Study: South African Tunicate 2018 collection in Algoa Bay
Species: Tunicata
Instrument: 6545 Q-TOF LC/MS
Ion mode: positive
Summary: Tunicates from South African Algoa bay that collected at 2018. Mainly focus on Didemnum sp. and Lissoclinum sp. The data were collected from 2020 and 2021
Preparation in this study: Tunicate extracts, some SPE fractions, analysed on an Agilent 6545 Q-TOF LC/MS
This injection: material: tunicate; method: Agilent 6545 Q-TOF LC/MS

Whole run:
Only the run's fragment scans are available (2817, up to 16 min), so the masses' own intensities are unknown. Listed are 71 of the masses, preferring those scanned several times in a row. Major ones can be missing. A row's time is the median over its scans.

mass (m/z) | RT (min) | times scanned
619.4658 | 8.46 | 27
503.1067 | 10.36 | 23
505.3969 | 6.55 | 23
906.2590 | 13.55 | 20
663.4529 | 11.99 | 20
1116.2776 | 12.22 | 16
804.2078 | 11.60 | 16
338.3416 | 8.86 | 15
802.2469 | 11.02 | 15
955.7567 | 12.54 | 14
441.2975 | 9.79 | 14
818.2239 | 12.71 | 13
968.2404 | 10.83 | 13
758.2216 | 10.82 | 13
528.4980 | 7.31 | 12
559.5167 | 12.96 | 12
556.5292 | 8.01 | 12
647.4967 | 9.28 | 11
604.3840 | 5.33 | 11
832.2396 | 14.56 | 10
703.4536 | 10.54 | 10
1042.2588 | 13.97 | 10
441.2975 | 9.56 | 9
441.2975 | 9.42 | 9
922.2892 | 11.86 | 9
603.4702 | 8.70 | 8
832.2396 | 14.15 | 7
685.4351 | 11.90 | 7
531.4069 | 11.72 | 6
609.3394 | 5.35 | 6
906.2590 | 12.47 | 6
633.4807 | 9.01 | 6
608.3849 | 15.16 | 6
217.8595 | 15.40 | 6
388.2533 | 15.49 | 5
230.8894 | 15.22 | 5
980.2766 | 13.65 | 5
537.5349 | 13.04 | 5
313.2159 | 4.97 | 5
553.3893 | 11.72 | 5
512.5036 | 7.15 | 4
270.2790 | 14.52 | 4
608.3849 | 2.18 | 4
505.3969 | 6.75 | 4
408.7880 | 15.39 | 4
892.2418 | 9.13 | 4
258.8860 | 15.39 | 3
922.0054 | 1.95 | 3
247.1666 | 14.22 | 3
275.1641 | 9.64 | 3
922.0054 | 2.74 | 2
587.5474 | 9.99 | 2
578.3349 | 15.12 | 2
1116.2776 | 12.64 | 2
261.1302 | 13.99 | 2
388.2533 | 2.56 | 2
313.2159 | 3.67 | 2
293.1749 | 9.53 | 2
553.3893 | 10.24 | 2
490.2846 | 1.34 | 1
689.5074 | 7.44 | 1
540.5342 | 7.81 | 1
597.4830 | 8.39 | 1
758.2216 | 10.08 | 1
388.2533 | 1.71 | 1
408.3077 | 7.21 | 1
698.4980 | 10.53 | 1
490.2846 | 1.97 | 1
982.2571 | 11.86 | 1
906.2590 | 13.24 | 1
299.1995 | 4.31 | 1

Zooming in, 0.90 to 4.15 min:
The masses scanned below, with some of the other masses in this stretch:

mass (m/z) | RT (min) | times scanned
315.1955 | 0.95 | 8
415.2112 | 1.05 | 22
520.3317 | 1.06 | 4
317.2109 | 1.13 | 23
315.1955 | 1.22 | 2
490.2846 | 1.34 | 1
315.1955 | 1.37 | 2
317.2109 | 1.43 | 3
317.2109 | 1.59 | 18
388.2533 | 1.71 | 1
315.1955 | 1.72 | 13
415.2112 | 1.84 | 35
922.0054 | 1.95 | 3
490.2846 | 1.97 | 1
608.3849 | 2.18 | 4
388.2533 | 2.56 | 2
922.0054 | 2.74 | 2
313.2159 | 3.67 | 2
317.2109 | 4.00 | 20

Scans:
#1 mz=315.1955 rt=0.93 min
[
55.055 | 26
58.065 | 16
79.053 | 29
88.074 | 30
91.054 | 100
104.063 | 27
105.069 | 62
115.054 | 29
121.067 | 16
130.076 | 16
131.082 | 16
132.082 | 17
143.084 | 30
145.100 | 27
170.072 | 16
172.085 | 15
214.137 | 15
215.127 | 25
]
The ion is C20H27O3+.
Assigned peaks:
- 170.072 C12H10O+•
- 145.100 C11H13+
- 115.054 C9H7+
- 105.069 C8H9+
- 91.054 C7H7+
- 55.055 C4H7+

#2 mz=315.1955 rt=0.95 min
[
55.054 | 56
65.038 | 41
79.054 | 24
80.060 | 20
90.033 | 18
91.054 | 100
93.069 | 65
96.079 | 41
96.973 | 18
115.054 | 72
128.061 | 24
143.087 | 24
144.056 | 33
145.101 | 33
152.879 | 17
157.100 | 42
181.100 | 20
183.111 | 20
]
The ion is C20H27O3+.
Assigned peaks:
- 181.100 C14H13+
- 145.101 C11H13+
- 144.056 C10H8O+•
- 128.061 C10H8+•
- 115.054 C9H7+
- 93.069 C7H9+
- 91.054 C7H7+
- 79.054 C6H7+
- 65.038 C5H5+
- 55.054 C4H7+

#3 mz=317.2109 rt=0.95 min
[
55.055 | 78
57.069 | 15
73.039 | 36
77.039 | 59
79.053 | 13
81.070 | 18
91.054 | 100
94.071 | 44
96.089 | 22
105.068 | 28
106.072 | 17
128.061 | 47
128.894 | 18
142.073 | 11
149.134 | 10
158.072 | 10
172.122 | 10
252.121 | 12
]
The ion is C20H29O3+.
Assigned peaks:
- 158.072 C11H10O+•
- 128.061 C10H8+•
- 91.054 C7H7+
- 81.070 C6H9+
- 77.039 C6H5+
- 57.069 C4H9+
- 55.055 C4H7+
Chance of each structure for C20H32O5 [M+H-2H2O]+:
- 0.17 PGI2, CCCCCC(O)C=CC1C(O)CC2OC(=CCCCC(=O)O)CC21
- 0.04 Prostaglandin H2, CCCCCC(O)C=CC1C2CC(OO2)C1CC=CCCCC(=O)O
- 0.79 none of these

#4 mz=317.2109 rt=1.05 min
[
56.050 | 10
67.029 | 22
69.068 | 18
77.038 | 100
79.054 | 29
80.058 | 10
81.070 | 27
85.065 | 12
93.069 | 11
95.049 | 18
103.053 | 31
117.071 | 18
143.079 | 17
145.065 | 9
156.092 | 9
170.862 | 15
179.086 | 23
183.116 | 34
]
The ion is C20H29O3+.
Assigned peaks:
- 183.116 C14H15+
- 145.065 C10H9O+
- 103.053 C8H7+
- 95.049 C6H7O+
- 93.069 C7H9+
- 85.065 C5H9O+
- 81.070 C6H9+
- 79.054 C6H7+
- 77.038 C6H5+

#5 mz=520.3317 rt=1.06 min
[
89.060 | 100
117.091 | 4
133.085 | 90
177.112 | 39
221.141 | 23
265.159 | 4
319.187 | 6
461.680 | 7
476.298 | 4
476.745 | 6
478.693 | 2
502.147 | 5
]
The ion is C22H50NO12+. Class: Organooxygen compounds.
Assigned peaks:
- 265.159 C19H21O+
- 221.141 C13H19NO2+•
- 177.112 C8H17O4+
- 117.091 C6H13O2+
- 89.060 C4H9O2+

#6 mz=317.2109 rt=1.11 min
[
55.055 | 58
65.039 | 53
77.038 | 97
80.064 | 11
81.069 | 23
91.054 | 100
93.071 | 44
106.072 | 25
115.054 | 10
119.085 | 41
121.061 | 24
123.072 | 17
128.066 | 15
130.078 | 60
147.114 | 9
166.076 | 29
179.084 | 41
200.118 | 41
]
The ion is C20H29O3+.
Assigned peaks:
- 130.078 C10H10+•
- 119.085 C9H11+
- 115.054 C9H7+
- 91.054 C7H7+
- 81.069 C6H9+
- 77.038 C6H5+
- 65.039 C5H5+
- 55.055 C4H7+
Chance of each structure:
- 0.11 15-deoxy-PGJ2, CCCCCC=CC=C1C(=O)C=CC1CC=CCCCC(=O)O as [M+H]+
- 0.07 PGI2, CCCCCC(O)C=CC1C(O)CC2OC(=CCCCC(=O)O)CC21 as [M+H-2H2O]+
- 0.04 Prostaglandin H2, CCCCCC(O)C=CC1C2CC(OO2)C1CC=CCCCC(=O)O as [M+H-2H2O]+
- 0.78 none of these

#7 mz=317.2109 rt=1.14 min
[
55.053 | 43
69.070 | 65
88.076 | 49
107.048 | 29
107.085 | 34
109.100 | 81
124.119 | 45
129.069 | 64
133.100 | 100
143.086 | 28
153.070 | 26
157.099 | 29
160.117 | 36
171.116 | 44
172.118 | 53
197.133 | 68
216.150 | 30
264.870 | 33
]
The ion is C20H29O3+.
Assigned peaks:
- 216.150 C15H20O+•
- 197.133 C15H17+
- 171.116 C13H15+
- 153.070 C12H9+
- 143.086 C11H11+
- 133.100 C10H13+
- 109.100 C8H13+
- 107.085 C8H11+
- 107.048 C7H7O+
- 69.070 C5H9+
- 55.053 C4H7+

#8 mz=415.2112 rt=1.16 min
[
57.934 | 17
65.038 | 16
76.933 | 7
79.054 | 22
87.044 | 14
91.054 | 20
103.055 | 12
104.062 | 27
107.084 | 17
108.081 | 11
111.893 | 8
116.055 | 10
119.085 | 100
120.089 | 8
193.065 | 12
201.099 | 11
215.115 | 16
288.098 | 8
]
The ion is C24H31O6+.
Assigned peaks:
- 193.065 C14H9O+
- 119.085 C9H11+
- 104.062 C8H8+•
- 103.055 C8H7+
- 91.054 C7H7+
- 87.044 C4H7O2+
- 79.054 C6H7+
- 65.038 C5H5+
Chance of each structure:
- 0.27 Schizandrin, COc1cc2c(c(OC)c1OC)-c1c(cc(OC)c(OC)c1OC)CC(C)(O)C(C)C2 as [M+H-H2O]+
- 0.04 Dimethyldibenzylidene sorbitol, Cc1ccc(C2OC3COC(c4ccc(C)c(C)c4)OC3C(C(O)CO)O2)cc1C as [M+H]+
- 0.69 none of these

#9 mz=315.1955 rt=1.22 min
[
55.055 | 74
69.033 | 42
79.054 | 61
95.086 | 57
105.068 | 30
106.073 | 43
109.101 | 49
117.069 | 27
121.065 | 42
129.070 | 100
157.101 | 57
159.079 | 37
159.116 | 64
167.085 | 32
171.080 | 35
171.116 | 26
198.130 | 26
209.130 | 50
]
The ion is C20H27O3+.
Assigned peaks:
- 171.080 C12H11O+
- 167.085 C13H11+
- 157.101 C12H13+
- 129.070 C10H9+
- 121.065 C8H9O+
- 117.069 C9H9+
- 109.101 C8H13+
- 95.086 C7H11+
- 79.054 C6H7+
- 69.033 C4H5O+
- 55.055 C4H7+

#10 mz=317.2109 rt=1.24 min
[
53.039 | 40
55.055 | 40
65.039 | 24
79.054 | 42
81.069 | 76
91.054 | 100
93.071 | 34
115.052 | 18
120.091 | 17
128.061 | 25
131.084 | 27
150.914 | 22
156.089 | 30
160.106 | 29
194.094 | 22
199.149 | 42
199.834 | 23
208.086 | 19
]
The ion is C20H29O3+.
Assigned peaks:
- 194.094 C11H14O3+•
- 128.061 C10H8+•
- 93.071 C7H9+
- 91.054 C7H7+
- 81.069 C6H9+
- 79.054 C6H7+
- 65.039 C5H5+
- 55.055 C4H7+
- 53.039 C4H5+
Chance of each structure:
- 0.18 PGI2, CCCCCC(O)C=CC1C(O)CC2OC(=CCCCC(=O)O)CC21 as [M+H-2H2O]+
- 0.05 Prostaglandin H2, CCCCCC(O)C=CC1C2CC(OO2)C1CC=CCCCC(=O)O as [M+H-2H2O]+
- 0.04 15-deoxy-PGJ2, CCCCCC=CC=C1C(=O)C=CC1CC=CCCCC(=O)O as [M+H]+
- 0.73 none of these

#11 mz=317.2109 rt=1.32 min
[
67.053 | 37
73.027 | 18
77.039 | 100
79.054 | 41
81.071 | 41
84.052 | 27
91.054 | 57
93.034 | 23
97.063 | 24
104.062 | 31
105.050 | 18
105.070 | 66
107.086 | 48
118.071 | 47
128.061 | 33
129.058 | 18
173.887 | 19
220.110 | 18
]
The ion is C20H29O3+.
Assigned peaks:
- 220.110 C13H16O3+•
- 107.086 C8H11+
- 105.070 C8H9+
- 104.062 C8H8+•
- 93.034 C6H5O+
- 91.054 C7H7+
- 81.071 C6H9+
- 79.054 C6H7+
- 77.039 C6H5+
Chance of each structure for C20H32O5 [M+H-2H2O]+:
- 0.06 PGI2, CCCCCC(O)C=CC1C(O)CC2OC(=CCCCC(=O)O)CC21
- 0.04 Prostaglandin H2, CCCCCC(O)C=CC1C2CC(OO2)C1CC=CCCCC(=O)O
- 0.90 none of these

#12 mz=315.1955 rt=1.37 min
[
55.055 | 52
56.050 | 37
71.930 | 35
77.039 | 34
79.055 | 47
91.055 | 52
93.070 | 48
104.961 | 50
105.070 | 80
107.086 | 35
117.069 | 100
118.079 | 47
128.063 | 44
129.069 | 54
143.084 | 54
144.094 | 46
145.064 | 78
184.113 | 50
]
The ion is C20H27O3+.
Assigned peaks:
- 145.064 C10H9O+
- 144.094 C11H12+•
- 129.069 C10H9+
- 117.069 C9H9+
- 107.086 C8H11+
- 105.070 C8H9+
- 93.070 C7H9+
- 91.055 C7H7+
- 79.055 C6H7+
- 77.039 C6H5+
- 55.055 C4H7+

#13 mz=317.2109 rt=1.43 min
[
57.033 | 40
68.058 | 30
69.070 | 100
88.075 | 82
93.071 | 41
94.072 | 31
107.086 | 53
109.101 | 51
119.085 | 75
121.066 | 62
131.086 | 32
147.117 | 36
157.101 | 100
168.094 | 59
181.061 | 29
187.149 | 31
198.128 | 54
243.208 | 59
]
The ion is C20H29O3+.
Assigned peaks:
- 187.149 C14H19+
- 157.101 C12H13+
- 147.117 C11H15+
- 131.086 C10H11+
- 119.085 C9H11+
- 109.101 C8H13+
- 107.086 C8H11+
- 69.070 C5H9+
- 57.033 C3H5O+
Chance of each structure for C20H28O3 [M+H]+:
- 0.23 hydroxyretinoate, CC(C=CC1=C(C)C(O)CCC1(C)C)=CC=CC(C)=CC(=O)O
- 0.06 18-hydroxyretinoate, CC(C=CC1=C(CO)CCCC1(C)C)=CC=CC(C)=CC(=O)O
- 0.04 CC(C=CC1=C(C)C(=O)CCC1(C)C)=CC=CC(C)CC(=O)O
- 0.67 none of these

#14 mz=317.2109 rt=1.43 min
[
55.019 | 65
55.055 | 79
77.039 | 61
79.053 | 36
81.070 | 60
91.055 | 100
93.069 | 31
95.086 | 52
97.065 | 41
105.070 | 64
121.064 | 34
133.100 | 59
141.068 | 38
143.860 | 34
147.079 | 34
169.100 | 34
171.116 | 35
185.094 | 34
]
The ion is C20H29O3+.
Assigned peaks:
- 171.116 C13H15+
- 169.100 C13H13+
- 121.064 C8H9O+
- 105.070 C8H9+
- 97.065 C6H9O+
- 95.086 C7H11+
- 91.055 C7H7+
- 81.070 C6H9+
- 77.039 C6H5+
- 55.055 C4H7+
- 55.019 C3H3O+
Chance of each structure for C20H32O5 [M+H-2H2O]+:
- 0.06 PGI2, CCCCCC(O)C=CC1C(O)CC2OC(=CCCCC(=O)O)CC21
- 0.04 Prostaglandin H2, CCCCCC(O)C=CC1C2CC(OO2)C1CC=CCCCC(=O)O
- 0.90 none of these

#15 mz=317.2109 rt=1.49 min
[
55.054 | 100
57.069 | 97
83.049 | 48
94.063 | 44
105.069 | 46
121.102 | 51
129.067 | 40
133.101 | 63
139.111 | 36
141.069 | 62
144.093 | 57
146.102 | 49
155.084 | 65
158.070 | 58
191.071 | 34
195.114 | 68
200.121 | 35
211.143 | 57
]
The ion is C20H29O3+.
Assigned peaks:
- 191.071 C11H11O3+
- 144.093 C11H12+•
- 141.069 C11H9+
- 139.111 C9H15O+
- 133.101 C10H13+
- 121.102 C9H13+
- 83.049 C5H7O+
- 57.069 C4H9+
- 55.054 C4H7+

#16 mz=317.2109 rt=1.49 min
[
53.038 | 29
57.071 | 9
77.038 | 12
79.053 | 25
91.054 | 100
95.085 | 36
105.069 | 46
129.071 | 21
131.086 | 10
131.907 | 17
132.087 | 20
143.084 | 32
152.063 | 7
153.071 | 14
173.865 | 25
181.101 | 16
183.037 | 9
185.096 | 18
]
The ion is C20H29O3+.
Assigned peaks:
- 185.096 C13H13O+
- 131.086 C10H11+
- 129.071 C10H9+
- 105.069 C8H9+
- 95.085 C7H11+
- 91.054 C7H7+
- 79.053 C6H7+
- 77.038 C6H5+
- 53.038 C4H5+
Chance of each structure for C20H32O5 [M+H-2H2O]+:
- 0.11 Prostaglandin H2, CCCCCC(O)C=CC1C2CC(OO2)C1CC=CCCCC(=O)O
- 0.89 none of these

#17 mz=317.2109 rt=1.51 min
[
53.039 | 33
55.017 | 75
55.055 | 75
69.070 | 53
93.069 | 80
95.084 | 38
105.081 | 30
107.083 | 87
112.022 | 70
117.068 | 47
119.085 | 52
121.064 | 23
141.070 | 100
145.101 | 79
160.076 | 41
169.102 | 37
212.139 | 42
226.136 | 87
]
The ion is C20H29O3+.
Assigned peaks:
- 226.136 C16H18O+•
- 169.102 C13H13+
- 145.101 C11H13+
- 141.070 C11H9+
- 121.064 C8H9O+
- 119.085 C9H11+
- 93.069 C7H9+
- 69.070 C5H9+
- 55.055 C4H7+
- 53.039 C4H5+
Chance of each structure:
- 0.24 PGI2, CCCCCC(O)C=CC1C(O)CC2OC(=CCCCC(=O)O)CC21 as [M+H-2H2O]+
- 0.07 hydroxyretinoate, CC(C=CC1=C(C)C(O)CCC1(C)C)=CC=CC(C)=CC(=O)O as [M+H]+
- 0.06 Flexibilide, C=C1C(=O)OC2CC1CCC1(C)OC1CCC(C)=CCCC2(C)O as [M+H-H2O]+
- 0.63 none of these

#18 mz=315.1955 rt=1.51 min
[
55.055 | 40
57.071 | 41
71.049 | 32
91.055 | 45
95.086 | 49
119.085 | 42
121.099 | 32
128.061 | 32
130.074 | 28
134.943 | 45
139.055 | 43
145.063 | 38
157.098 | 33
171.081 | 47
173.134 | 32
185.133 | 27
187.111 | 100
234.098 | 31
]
The ion is C20H27O3+.
Assigned peaks:
- 187.111 C13H15O+
- 185.133 C14H17+
- 171.081 C12H11O+
- 139.055 C11H7+
- 119.085 C9H11+
- 95.086 C7H11+
- 91.055 C7H7+
- 71.049 C4H7O+
- 55.055 C4H7+

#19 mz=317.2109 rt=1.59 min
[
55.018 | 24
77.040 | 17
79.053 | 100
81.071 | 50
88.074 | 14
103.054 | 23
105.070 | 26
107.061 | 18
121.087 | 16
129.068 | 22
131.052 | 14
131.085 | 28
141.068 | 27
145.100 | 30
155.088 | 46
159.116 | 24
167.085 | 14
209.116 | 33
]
The ion is C20H29O3+.
Assigned peaks:
- 209.116 C12H17O3+
- 167.085 C13H11+
- 159.116 C12H15+
- 131.085 C10H11+
- 105.070 C8H9+
- 103.054 C8H7+
- 81.071 C6H9+
- 79.053 C6H7+
- 55.018 C3H3O+
Chance of each structure for C20H28O3 [M+H]+:
- 0.09 15-deoxy-PGJ2, CCCCCC=CC=C1C(=O)C=CC1CC=CCCCC(=O)O
- 0.08 CC(=O)OC1CCC2C3CCC4CC(=O)C=CC4C3CCC12C
- 0.83 none of these

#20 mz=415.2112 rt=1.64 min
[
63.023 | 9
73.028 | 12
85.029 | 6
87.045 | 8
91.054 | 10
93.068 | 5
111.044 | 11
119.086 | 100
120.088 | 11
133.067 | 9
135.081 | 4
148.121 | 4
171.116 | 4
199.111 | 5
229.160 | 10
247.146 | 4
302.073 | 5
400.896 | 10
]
The ion is C24H31O6+.
Assigned peaks:
- 199.111 C14H15O+
- 119.086 C9H11+
- 111.044 C6H7O2+
- 91.054 C7H7+
- 85.029 C4H5O2+
- 73.028 C3H5O2+
- 63.023 C5H3+
Chance of each structure for C24H30O6 [M+H]+:
- 0.09 Austinoneol, C=C1C2(C)CC3=C(C)C4(C=CC(=O)OC4(C)C)CCC3(C)C1(C(=O)OC)C(=O)C2O
- 0.04 CCc1ccc(C2OC3COC(c4ccc(CC)cc4)OC3C(C(O)CO)O2)cc1
- 0.04 Dimethyldibenzylidene sorbitol, Cc1ccc(C2OC3COC(c4ccc(C)c(C)c4)OC3C(C(O)CO)O2)cc1C
- 0.83 none of these

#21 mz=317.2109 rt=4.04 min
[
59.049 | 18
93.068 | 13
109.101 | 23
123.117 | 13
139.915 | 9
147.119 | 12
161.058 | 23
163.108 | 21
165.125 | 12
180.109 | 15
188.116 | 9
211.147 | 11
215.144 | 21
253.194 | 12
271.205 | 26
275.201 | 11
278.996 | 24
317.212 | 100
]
Ion C20H29O3+, likely [M+H]+ of C20H28O3; structure open.

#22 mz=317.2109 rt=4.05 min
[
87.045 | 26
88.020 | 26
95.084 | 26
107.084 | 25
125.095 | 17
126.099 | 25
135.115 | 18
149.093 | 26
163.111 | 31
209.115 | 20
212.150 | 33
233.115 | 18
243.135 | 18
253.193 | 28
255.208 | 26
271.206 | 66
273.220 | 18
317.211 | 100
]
The ion is C20H29O3+.

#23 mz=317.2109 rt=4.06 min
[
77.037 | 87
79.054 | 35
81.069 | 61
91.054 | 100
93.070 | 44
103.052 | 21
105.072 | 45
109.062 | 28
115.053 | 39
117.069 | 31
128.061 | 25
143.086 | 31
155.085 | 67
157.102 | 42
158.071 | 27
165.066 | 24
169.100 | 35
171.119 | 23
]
Ion C20H29O3+, likely [M+H]+ of C20H28O3; structure open. Class: Steroids and steroid derivatives.
Assigned peaks:
- 169.100 C13H13+
- 157.102 C12H13+
- 155.085 C12H11+
- 143.086 C11H11+
- 117.069 C9H9+
- 93.070 C7H9+
- 91.054 C7H7+
- 81.069 C6H9+
- 79.054 C6H7+
Chance of each structure for C20H28O3 [M+H]+:
- 0.19 Gestronol, CC(=O)C1(O)CCC2C3CCC4=CC(=O)CCC4C3CCC21C
- 0.04 CC12CCC3C4CCC(=O)C=C4CCC3C13CC3CC2(O)CO
- 0.77 none of these

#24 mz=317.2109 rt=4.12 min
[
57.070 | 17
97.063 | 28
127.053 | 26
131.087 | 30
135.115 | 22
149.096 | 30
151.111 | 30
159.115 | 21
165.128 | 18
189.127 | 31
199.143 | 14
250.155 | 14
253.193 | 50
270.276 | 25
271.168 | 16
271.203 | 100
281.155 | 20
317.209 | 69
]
Ion C20H29O3+, likely [M+H]+ of C20H28O3; structure open.

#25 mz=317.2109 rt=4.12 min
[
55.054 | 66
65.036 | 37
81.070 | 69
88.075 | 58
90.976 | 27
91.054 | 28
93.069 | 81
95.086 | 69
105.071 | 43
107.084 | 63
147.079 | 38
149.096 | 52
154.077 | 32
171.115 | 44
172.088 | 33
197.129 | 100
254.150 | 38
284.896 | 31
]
The ion is C20H29O3+.

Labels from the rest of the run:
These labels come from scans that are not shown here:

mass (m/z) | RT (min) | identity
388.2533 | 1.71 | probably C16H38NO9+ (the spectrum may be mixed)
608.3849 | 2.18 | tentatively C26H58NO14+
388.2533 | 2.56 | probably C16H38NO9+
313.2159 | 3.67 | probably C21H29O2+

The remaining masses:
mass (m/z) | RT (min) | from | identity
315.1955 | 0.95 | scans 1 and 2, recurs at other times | C20H27O3+ (perhaps background, or a peak's tail)
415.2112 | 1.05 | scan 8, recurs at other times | C24H31O6+ (perhaps background, or a peak's tail)
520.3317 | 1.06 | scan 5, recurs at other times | C22H50NO12+ (perhaps background, or a peak's tail)
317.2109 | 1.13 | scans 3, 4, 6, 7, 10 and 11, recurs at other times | C20H29O3+ (perhaps background, or a peak's tail)
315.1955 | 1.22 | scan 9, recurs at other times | C20H27O3+ (perhaps background, or a peak's tail)
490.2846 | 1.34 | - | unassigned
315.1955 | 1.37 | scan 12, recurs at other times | C20H27O3+ (perhaps background, or a peak's tail)
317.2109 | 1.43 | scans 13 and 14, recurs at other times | C20H29O3+ (perhaps background, or a peak's tail)
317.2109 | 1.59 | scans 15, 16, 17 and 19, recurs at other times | C20H29O3+ (perhaps background, or a peak's tail)
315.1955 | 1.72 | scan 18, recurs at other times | C20H27O3+ (perhaps background, or a peak's tail)
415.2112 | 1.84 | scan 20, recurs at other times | C24H31O6+ (perhaps background, or a peak's tail)
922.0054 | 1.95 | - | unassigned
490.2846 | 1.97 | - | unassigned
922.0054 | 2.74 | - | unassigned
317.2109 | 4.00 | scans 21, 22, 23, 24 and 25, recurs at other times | probably C20H28O3 [M+H]+ (perhaps background, or a peak's tail)